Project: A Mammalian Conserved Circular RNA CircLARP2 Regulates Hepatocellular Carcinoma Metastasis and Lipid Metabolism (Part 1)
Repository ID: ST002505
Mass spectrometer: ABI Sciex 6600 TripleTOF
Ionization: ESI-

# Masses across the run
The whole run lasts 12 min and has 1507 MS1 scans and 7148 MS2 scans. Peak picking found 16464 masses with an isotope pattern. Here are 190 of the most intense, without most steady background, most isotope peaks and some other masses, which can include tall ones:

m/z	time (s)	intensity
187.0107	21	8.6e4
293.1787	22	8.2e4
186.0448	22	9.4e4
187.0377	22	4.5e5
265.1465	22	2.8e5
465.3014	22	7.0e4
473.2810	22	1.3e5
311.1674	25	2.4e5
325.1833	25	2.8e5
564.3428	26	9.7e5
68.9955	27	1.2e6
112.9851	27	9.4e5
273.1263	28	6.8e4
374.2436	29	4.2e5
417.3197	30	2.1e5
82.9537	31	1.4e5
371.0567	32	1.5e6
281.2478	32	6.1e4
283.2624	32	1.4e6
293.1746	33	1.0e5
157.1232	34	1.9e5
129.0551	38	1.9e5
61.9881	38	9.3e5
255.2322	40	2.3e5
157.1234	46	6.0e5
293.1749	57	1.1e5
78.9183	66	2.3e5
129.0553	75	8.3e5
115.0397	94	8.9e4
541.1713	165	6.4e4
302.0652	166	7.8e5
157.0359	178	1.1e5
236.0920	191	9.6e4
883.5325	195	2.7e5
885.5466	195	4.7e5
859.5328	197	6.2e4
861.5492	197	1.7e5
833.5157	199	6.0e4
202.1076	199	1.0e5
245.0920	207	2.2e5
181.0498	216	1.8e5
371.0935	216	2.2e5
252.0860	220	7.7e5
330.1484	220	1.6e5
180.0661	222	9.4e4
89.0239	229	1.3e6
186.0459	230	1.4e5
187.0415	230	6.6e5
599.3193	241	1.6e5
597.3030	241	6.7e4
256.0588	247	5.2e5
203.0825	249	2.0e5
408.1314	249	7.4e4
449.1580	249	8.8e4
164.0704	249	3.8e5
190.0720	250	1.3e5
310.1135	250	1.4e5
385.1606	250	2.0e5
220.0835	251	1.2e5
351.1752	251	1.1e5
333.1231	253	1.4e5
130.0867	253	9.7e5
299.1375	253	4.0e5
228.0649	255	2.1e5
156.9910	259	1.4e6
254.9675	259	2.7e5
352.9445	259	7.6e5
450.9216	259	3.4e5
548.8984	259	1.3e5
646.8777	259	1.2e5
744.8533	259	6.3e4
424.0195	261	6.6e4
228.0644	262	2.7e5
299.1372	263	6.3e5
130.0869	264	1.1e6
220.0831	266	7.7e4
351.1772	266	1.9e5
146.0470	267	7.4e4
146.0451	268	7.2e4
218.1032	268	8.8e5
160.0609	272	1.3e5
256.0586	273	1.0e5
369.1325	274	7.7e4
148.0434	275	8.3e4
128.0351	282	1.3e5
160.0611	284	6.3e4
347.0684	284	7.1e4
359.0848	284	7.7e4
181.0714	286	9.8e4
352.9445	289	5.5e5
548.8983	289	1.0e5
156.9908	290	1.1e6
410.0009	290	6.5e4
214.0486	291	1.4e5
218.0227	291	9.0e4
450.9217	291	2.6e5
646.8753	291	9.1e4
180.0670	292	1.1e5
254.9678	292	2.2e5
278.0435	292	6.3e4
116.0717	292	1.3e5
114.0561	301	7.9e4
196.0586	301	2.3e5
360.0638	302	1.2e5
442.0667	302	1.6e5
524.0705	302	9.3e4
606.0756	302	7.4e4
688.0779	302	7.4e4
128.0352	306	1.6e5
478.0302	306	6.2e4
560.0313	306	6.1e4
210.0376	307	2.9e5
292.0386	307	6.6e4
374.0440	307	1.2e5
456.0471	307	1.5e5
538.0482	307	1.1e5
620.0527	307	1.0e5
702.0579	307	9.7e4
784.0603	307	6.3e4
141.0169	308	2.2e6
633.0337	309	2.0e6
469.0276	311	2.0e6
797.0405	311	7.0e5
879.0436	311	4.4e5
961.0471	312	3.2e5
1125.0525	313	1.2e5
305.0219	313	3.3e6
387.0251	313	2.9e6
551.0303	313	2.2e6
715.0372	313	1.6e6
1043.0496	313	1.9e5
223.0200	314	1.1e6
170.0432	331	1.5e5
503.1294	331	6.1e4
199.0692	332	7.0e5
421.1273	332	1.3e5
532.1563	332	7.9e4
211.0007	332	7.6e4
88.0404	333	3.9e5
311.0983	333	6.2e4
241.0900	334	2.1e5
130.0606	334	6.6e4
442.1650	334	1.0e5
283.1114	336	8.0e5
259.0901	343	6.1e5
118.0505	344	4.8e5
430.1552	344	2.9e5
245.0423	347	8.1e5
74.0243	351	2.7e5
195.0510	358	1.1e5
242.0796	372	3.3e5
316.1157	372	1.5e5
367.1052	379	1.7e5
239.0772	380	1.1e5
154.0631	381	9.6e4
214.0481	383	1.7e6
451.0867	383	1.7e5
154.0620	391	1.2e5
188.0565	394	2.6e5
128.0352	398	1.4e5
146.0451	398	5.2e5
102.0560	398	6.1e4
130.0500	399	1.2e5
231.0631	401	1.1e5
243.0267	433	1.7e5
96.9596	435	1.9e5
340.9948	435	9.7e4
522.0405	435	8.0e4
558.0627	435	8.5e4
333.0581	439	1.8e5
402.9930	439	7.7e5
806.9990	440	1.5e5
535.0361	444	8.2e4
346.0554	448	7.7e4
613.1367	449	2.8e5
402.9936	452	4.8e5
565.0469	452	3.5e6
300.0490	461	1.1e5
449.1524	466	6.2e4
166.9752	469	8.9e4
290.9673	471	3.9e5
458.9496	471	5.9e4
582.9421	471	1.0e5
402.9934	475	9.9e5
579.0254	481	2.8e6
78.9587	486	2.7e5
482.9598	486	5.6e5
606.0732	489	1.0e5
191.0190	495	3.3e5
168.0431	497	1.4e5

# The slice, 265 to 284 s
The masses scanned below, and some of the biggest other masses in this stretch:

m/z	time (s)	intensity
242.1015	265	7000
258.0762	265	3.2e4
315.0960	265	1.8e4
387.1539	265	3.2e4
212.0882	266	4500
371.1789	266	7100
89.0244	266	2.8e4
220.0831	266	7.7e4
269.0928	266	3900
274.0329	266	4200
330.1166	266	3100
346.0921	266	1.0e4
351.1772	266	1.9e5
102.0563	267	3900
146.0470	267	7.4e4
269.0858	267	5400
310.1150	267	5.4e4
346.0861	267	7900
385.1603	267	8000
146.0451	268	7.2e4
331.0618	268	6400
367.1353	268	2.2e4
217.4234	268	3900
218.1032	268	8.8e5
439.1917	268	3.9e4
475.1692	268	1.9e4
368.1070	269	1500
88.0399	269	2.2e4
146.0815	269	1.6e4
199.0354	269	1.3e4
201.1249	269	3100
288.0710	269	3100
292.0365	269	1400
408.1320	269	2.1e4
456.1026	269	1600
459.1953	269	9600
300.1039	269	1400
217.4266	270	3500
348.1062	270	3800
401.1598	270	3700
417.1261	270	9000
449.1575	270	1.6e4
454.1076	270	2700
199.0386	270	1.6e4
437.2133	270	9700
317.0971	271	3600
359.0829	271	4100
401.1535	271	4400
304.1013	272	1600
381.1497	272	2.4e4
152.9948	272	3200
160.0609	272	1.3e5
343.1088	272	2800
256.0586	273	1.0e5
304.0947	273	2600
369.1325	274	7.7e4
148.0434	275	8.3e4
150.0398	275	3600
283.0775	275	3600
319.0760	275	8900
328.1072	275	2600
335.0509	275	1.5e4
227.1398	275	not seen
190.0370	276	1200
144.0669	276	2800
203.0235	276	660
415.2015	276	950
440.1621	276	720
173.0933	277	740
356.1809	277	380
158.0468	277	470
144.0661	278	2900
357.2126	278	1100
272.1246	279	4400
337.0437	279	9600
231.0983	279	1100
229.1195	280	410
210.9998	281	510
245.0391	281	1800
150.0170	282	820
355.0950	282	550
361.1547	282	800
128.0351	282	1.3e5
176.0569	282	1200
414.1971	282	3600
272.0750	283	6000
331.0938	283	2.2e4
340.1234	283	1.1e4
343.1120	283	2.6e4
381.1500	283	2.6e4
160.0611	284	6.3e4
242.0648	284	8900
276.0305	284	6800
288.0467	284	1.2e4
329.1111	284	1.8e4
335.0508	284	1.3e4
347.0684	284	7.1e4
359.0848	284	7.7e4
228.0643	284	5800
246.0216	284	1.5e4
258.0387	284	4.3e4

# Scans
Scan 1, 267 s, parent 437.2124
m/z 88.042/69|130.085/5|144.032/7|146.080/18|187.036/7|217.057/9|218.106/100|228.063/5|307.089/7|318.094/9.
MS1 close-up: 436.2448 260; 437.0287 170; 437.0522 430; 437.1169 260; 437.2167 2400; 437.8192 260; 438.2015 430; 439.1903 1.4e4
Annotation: pantothenic acid, CC(C)(CO)C(O)C(=O)NCCC(=O)O; C9H17NO5, [2M-H]-. No standard was run. Class: Organooxygen compounds. Another ion of the same compound would help confirm this.
Peaks:
  217.057: C5H13O9-
  187.036: C6H7N2O5-
  88.042: C3H6NO2-

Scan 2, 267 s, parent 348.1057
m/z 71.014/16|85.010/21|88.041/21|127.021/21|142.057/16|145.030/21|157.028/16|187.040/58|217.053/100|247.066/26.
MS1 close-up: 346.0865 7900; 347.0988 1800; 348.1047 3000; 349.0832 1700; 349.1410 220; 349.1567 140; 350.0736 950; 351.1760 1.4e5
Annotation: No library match. No confident formula. Small ions: 88.041 C3H6NO2-, 71.014 C3H3O2-.

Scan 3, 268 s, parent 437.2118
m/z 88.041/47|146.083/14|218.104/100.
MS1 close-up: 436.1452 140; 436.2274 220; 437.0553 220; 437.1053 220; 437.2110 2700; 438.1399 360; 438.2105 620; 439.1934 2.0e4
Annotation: Ion formula C18H33N2O10-; adduct and structure open. Class: Organooxygen compounds.
Peaks:
  218.104: C9H16NO5-
  146.083: C6H12NO3-
  88.041: C3H6NO2-

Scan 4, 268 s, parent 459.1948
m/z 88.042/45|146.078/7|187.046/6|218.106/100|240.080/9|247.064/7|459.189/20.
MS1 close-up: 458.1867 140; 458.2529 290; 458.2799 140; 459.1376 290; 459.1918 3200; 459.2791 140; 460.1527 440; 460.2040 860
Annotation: Appears at about the same time as scan 1, and together they fit one molecule, C9H17NO5, as [2M-H]- there and [2M+Na-2H]- here. The ion is then C18H32N2NaO10-.
Peaks:
  187.046: C4H11O8-
  88.042: C3H6NO2-

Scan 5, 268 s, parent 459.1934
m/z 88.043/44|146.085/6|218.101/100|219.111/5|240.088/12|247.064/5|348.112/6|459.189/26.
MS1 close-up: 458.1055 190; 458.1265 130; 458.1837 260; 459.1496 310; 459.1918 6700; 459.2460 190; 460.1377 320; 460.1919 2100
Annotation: Appears at about the same time as scan 1, and the two masses fit one molecule, C9H17NO5, as [2M-H]- there and [2M+Na-2H]- here. The ion is then C18H32N2NaO10-.
Peaks:
  240.088: C11H14NO5-
  219.111: C10H16N2NaO2-

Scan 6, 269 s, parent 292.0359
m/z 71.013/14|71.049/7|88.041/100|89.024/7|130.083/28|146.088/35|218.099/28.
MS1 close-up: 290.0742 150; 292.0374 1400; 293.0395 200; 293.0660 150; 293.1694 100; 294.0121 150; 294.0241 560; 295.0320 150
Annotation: Ion formula C8H16Cl2NO6-; adduct and structure open. Another ion of the same compound would help confirm this.
Peaks:
  89.024: C3H5O3-
  88.041: C3H6NO2-
  71.049: C4H7O-
  71.013: C3H3O2-

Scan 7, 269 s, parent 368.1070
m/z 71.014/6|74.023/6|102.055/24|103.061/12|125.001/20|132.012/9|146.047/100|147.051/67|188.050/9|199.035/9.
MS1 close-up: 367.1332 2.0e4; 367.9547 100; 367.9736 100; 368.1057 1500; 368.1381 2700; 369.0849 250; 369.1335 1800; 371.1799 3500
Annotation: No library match. No confident formula. Small ions: 102.055 C4H8NO2-, 71.014 C3H3O2-. The spectrum may be mixed.

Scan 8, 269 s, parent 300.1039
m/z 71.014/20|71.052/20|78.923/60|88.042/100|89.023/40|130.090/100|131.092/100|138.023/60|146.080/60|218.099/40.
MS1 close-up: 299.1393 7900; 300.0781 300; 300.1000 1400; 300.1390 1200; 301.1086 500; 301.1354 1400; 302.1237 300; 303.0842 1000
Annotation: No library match. No confident formula. Small ions: 89.023 C3H5O3-, 88.042 C3H6NO2-, 71.014 C3H3O2-.

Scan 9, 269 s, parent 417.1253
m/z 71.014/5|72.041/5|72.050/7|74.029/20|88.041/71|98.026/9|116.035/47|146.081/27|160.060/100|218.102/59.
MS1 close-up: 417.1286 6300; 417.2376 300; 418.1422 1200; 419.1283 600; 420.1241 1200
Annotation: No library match. No confident formula. Small ions: 146.081 C6H12NO3-, 98.026 C4H4NO2-, 88.041 C3H6NO2-.

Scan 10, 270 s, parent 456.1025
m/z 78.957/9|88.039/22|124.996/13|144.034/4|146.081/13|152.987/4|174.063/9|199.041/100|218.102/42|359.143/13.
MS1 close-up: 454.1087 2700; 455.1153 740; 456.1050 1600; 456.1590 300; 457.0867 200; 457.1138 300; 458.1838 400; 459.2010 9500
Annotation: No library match. No confident formula. Small ions: 146.081 C6H12NO3-, 88.039 C3H6NO2-.

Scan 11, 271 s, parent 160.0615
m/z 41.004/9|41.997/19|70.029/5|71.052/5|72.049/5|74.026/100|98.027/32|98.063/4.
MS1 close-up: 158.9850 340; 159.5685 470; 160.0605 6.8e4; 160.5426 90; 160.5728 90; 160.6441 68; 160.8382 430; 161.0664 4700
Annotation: [M-H]- of C6H11NO4; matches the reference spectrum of C(C)(O)C(NC(C)=O)C(=O)O.
Peaks:
  74.026: C2H4NO2- glycinate
  70.029: C3H4NO-
  41.997: CNO- cyanate
  41.004: C2HO-

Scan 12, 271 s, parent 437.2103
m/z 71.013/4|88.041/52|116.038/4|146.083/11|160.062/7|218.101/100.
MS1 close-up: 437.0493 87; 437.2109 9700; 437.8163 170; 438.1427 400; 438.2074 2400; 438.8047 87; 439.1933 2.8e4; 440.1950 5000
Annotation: Ion formula C18H33N2O10-; adduct and structure open. Class: Organooxygen compounds.
Peaks:
  218.101: C9H16NO5-
  160.062: C6H10NO4-
  146.083: C6H12NO3-
  88.041: C3H6NO2-
  71.013: C3H3O2-

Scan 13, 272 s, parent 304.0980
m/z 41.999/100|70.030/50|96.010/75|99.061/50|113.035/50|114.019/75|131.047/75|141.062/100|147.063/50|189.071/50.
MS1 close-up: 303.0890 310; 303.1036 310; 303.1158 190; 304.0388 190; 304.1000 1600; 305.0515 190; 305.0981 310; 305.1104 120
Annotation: Ion formula C11H18N3O5S-; adduct and structure open. Class: Carboxylic acids and derivatives.
Peaks:
  189.071: C7H13N2O2S-
  131.047: C4H7N2O3-
  114.019: C4H4NO3-
  113.035: C4H5N2O2-
  96.010: C4H2NO2-
  70.030: C3H4NO-
  41.999: CNO-

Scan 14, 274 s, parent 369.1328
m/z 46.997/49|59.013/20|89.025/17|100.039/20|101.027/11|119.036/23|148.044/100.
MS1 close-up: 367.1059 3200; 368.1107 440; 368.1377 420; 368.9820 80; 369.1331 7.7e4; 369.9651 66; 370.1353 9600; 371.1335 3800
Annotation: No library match. Candidate ion formulas, none certain: C13H25N2O8S-, score 0.34. Small ions: 59.013 C2H3O2-.

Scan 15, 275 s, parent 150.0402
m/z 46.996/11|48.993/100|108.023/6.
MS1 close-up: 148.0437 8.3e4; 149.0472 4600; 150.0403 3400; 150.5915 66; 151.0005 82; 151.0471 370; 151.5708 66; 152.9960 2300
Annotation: Ion formula probably C4H8NO5-.
Chance of each structure for C3H7NO3 [M+HCOO]-:
  SERINE, NC(CO)C(=O)O, p=0.11
  none of these, p=0.89

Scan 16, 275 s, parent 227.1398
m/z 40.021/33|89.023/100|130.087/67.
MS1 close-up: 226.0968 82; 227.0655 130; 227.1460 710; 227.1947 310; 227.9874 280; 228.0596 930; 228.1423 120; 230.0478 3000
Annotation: Likely formula C11H20N2O3 ([M-H]-, ion C11H19N2O3-). Class: Carboxylic acids and derivatives. A better scan would help confirm this.
Peaks:
  130.087: C6H12NO2-
  89.023: C3H5O3-
  40.021: C2H2N-
Chance of each structure for C11H20N2O3 [M-H]-:
  Pro-ile, CCC(C)C(NC(=O)C1CCCN1)C(=O)O, p=0.23
  H-Ile-Pro-OH, CCC(C)C(N)C(=O)N1CCCC1C(=O)O, p=0.09
  none of these, p=0.68

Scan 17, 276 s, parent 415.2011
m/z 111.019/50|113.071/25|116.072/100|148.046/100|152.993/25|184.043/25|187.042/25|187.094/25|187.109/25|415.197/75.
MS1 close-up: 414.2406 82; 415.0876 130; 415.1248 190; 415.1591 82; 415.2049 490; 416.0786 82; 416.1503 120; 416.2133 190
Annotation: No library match. No confident formula. Small ions: 116.072 C5H10NO2-, 111.019 C4H3N2O2-.

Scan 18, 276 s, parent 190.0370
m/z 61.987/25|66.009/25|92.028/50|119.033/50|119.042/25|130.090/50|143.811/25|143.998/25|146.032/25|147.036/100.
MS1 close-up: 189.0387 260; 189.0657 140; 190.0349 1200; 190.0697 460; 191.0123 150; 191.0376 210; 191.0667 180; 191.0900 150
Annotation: Ion formula probably C7H4N5O2-. A better scan would help confirm this. Some main peaks are unassigned, so the spectrum may be mixed.

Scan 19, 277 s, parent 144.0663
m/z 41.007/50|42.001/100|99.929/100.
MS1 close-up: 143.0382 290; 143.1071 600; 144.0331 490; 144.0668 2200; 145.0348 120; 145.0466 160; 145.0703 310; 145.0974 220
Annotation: Ion formula probably C6H10NO3-. Some main peaks are unassigned, so the spectrum may be mixed.

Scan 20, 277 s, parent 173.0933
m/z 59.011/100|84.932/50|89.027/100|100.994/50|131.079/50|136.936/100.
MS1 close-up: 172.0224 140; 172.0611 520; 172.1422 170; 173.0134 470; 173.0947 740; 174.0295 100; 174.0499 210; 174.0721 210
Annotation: Ion formula probably C7H13N2O3-. A better scan would help confirm this. Some main peaks are unassigned, so the spectrum may be mixed. The spectrum may be mixed.

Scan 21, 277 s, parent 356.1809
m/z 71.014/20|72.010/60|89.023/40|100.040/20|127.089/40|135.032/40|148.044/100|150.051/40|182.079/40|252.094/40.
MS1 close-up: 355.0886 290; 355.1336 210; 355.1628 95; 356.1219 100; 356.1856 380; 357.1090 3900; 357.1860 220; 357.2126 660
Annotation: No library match. No confident formula. Small ions: 89.023 C3H5O3-, 72.010 C2H2NO2-, 71.014 C3H3O2-.

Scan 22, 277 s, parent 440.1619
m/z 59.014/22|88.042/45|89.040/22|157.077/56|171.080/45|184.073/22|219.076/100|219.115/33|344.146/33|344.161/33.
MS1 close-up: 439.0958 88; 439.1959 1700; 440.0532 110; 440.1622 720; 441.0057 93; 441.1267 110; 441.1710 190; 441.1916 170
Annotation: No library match. No confident formula. Small ions: 89.040 C7H5-, 88.042 C3H6NO2-, 59.014 C2H3O2-.

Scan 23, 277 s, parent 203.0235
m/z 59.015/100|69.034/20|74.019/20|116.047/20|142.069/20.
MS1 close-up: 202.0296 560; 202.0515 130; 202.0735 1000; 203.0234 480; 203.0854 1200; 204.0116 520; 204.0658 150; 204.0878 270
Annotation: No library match. Candidate ion formulas, none certain: C4H11O7S-, score 0.11. Small ions: 59.015 C2H3O2-. The spectrum may be mixed.

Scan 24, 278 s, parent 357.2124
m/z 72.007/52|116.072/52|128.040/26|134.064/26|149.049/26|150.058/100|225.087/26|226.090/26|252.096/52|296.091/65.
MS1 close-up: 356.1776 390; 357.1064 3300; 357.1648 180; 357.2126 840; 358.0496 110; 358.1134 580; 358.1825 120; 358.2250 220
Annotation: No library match. No confident formula. Small ions: 116.072 C5H10NO2-. The spectrum may be mixed.

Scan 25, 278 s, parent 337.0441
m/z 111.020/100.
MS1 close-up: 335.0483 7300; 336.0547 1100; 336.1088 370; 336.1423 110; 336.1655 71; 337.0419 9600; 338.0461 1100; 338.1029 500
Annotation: Ion formula C10H14N2O9P-; adduct and structure open.
Chance of each structure for C10H15N2O9P [M-H]-:
  COC1C(O)C(COP(=O)(O)O)OC1n1ccc(=O)[nH]c1=O, p=0.12
  none of these, p=0.88

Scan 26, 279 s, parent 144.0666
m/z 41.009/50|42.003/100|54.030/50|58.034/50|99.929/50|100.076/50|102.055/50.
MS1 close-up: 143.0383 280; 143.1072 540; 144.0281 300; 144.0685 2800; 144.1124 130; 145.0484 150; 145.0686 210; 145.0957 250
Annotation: [M-H]- of C6H11NO3; best candidate, uncertain: 4-acetamidobutanoate, CC(=O)NCCCC(=O)O. Some main peaks are unassigned, so the spectrum may be mixed.

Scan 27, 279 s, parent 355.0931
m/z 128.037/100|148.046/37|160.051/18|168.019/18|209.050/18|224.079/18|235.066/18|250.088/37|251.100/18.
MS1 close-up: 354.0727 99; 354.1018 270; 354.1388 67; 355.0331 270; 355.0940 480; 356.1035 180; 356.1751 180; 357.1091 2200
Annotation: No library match. No confident formula.

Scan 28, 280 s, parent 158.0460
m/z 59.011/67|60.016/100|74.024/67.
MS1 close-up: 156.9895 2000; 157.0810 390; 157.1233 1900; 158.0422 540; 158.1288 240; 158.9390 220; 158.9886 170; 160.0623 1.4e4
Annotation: Ion formula probably C6H8NO4-. Another ion of the same compound would help confirm this. Some main peaks are unassigned, so the spectrum may be mixed.

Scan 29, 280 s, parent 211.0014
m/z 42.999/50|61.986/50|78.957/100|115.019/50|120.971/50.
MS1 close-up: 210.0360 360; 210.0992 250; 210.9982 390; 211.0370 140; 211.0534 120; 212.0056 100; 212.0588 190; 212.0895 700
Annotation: Ion formula C5H8O7P-; adduct and structure open. A better scan would help confirm this. Some main peaks are unassigned, so the spectrum may be mixed.

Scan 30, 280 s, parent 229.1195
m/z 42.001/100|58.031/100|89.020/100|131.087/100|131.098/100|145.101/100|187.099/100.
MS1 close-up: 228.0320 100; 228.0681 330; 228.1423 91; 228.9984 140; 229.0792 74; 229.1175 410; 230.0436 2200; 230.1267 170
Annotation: Ion formula probably C10H17N2O4-. Some main peaks are unassigned, so the spectrum may be mixed. The spectrum may be mixed.

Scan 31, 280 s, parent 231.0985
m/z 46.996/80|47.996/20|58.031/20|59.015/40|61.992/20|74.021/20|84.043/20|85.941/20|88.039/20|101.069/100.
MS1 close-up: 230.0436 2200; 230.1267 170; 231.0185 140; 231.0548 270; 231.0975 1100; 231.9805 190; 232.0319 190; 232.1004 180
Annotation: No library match. No confident formula. Small ions: 88.039 C3H6NO2-, 59.015 C2H3O2-, 58.031 C2H4NO-.

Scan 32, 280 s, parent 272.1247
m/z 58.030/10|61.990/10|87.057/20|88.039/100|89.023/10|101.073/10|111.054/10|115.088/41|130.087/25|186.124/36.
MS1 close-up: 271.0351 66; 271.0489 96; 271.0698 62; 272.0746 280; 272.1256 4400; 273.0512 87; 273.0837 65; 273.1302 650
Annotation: Ion formula C11H18N3O5-; adduct and structure open.
Peaks:
  186.124: C8H16N3O2-
  130.087: C6H12NO2-
  115.088: C5H11N2O-
  101.073: C4H9N2O-
  88.039: C3H6NO2-
  87.057: C3H7N2O-
  58.030: C2H4NO-

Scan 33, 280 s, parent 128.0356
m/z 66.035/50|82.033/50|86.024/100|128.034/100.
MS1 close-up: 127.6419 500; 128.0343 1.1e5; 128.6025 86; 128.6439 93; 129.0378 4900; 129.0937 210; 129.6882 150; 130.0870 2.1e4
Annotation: Ion formula C5H6NO3-; adduct and structure open.
Peaks:
  128.034: C5H6NO3- (precursor)
  86.024: C3H4NO2-
  66.035: C4H4N-

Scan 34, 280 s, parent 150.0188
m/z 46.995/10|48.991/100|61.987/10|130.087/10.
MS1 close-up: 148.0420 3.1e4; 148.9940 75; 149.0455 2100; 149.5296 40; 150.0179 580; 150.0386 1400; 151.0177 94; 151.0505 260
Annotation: Ion formula probably C5H5NNaO3-. Another ion of the same compound would help confirm this. The spectrum may be mixed.

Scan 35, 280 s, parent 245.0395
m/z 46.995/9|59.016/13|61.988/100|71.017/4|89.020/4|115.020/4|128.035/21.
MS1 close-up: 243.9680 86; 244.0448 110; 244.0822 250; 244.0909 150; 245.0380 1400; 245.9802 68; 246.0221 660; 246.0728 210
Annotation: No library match. Candidate ion formulas, none certain: C8H9N2O7-, score 0.11.

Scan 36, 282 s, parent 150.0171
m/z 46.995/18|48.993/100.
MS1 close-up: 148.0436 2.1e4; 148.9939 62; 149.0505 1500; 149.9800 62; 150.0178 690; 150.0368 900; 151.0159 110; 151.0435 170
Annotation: Likely formula C5H7NO3 ([M+Na-2H]-, ion C5H5NNaO3-). Another ion of the same compound would help confirm this. The spectrum may be mixed.

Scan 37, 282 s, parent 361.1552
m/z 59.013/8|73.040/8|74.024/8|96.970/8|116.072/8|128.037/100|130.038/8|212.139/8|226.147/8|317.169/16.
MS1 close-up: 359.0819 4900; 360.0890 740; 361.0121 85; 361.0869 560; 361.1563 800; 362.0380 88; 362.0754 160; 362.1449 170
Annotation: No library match. Candidate ion formulas, none certain: C15H26N2O6P-, score 0.10. Small ions: 116.072 C5H10NO2-, 74.024 C2H4NO2-, 73.040 C2H5N2O-, 59.013 C2H3O2-. The spectrum may be mixed.

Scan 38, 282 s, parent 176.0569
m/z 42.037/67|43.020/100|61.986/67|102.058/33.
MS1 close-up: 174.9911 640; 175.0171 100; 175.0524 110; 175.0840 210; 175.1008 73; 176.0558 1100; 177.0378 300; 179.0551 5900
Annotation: Ion formula probably C6H10NO5-. A better scan would help confirm this.
Peaks:
  102.058: C4H8NO2-
  43.020: C2H3O-
  42.037: C2H4N-

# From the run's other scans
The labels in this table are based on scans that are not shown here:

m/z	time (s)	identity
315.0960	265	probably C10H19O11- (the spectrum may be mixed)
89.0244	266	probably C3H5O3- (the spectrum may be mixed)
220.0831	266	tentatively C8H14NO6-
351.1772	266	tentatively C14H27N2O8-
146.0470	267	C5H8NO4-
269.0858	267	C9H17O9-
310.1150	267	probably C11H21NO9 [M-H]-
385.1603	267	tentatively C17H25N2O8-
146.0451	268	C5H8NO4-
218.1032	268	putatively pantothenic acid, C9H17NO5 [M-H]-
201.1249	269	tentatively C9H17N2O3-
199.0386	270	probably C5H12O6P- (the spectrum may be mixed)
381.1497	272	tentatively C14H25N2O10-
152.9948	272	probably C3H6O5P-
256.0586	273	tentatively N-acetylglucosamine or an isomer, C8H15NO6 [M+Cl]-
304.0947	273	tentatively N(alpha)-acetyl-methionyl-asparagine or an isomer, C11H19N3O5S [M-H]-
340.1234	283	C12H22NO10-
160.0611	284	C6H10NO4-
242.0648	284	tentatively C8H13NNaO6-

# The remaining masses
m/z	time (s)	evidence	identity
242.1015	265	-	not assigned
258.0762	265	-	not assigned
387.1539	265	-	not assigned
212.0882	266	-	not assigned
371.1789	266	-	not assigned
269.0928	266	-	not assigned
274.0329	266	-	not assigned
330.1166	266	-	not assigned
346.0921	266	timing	probably [M+Cl]- of the molecule that gives 310.1150 (C11H21NO9)
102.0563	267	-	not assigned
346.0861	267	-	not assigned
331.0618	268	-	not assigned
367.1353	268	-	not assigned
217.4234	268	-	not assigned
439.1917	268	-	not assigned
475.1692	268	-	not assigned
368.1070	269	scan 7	not assigned
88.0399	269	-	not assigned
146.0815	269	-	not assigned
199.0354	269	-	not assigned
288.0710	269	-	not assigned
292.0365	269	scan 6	probably C8H16Cl2NO6-
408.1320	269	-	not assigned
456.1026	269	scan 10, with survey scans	probably an isotope peak of 454.1076
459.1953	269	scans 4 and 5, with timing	probably [2M+Na-2H]- of the molecule that gives 218.1032 (putatively pantothenic acid)
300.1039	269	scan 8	not assigned
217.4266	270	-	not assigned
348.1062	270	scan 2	not assigned
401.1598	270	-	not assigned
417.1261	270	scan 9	not assigned
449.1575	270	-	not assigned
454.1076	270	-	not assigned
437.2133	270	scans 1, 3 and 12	likely pantothenic acid, C9H17NO5 [2M-H]-
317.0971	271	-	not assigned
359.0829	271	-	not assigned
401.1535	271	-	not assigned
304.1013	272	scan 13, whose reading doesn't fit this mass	not assigned
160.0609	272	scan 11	putatively CC(=O)NC(C(=O)O)C(C)O, C6H11NO4 [M-H]-
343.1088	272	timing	probably [2M+Na-2H]- of the molecule that gives 160.0609 (putatively CC(=O)NC(C(=O)O)C(C)O)
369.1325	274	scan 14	not assigned
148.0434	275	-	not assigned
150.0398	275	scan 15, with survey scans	probably an isotope peak of 148.0434, and not the ion that its scan alone suggests
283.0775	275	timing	probably [M+NO3]- of the molecule that gives 256.0586 (tentatively N-acetylglucosamine or an isomer)
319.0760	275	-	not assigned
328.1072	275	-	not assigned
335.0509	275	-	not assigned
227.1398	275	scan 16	probably C11H20N2O3 [M-H]- (not in the survey scan, so doubtful)
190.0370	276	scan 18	tentatively C7H4N5O2- (the spectrum may be mixed)
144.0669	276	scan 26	tentatively 4-acetamidobutanoate, C6H11NO3 [M-H]- (the spectrum may be mixed)
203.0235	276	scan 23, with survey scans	probably an isotope peak of 201.0245
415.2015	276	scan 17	not assigned
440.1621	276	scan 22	not assigned
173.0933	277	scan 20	tentatively C7H13N2O3- (the spectrum may be mixed)
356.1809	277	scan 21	not assigned
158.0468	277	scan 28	tentatively C6H8NO4- (the spectrum may be mixed)
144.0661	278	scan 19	tentatively C6H10NO3- (the spectrum may be mixed)
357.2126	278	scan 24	not assigned
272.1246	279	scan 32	C11H18N3O5-
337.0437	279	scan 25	C10H14N2O9P-
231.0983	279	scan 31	not assigned
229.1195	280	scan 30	tentatively C10H17N2O4- (the spectrum may be mixed)
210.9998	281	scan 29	probably C5H8O7P- (the spectrum may be mixed)
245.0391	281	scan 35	not assigned
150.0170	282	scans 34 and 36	probably C5H7NO3 [M+Na-2H]- (the spectrum may be mixed)
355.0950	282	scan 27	not assigned
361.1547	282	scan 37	not assigned
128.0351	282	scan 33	C5H6NO3-
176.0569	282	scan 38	tentatively C6H10NO5-
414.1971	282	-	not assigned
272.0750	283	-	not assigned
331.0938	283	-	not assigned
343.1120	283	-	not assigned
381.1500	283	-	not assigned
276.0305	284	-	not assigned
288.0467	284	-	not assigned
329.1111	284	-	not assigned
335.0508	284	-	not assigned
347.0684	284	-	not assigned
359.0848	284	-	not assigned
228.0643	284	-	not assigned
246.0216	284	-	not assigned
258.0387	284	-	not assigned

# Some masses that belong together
- At 267 s, 2 masses probably come from one molecule, C11H21NO9: 310.1150 [M-H]- and 346.0921 [M+Cl]-.
- At 268 s, 2 masses probably come from one molecule, putatively pantothenic acid (C9H17NO5): 218.1032 [M-H]- and 459.1953 [2M+Na-2H]-.
- At 272 s, 2 masses probably come from one molecule, putatively CC(=O)NC(C(=O)O)C(C)O (C6H11NO4): 160.0609 [M-H]- and 343.1088 [2M+Na-2H]-.
- At 273 s, 2 masses probably come from one molecule, tentatively N-acetylglucosamine or an isomer (C8H15NO6): 256.0586 [M+Cl]- and 283.0775 [M+NO3]-.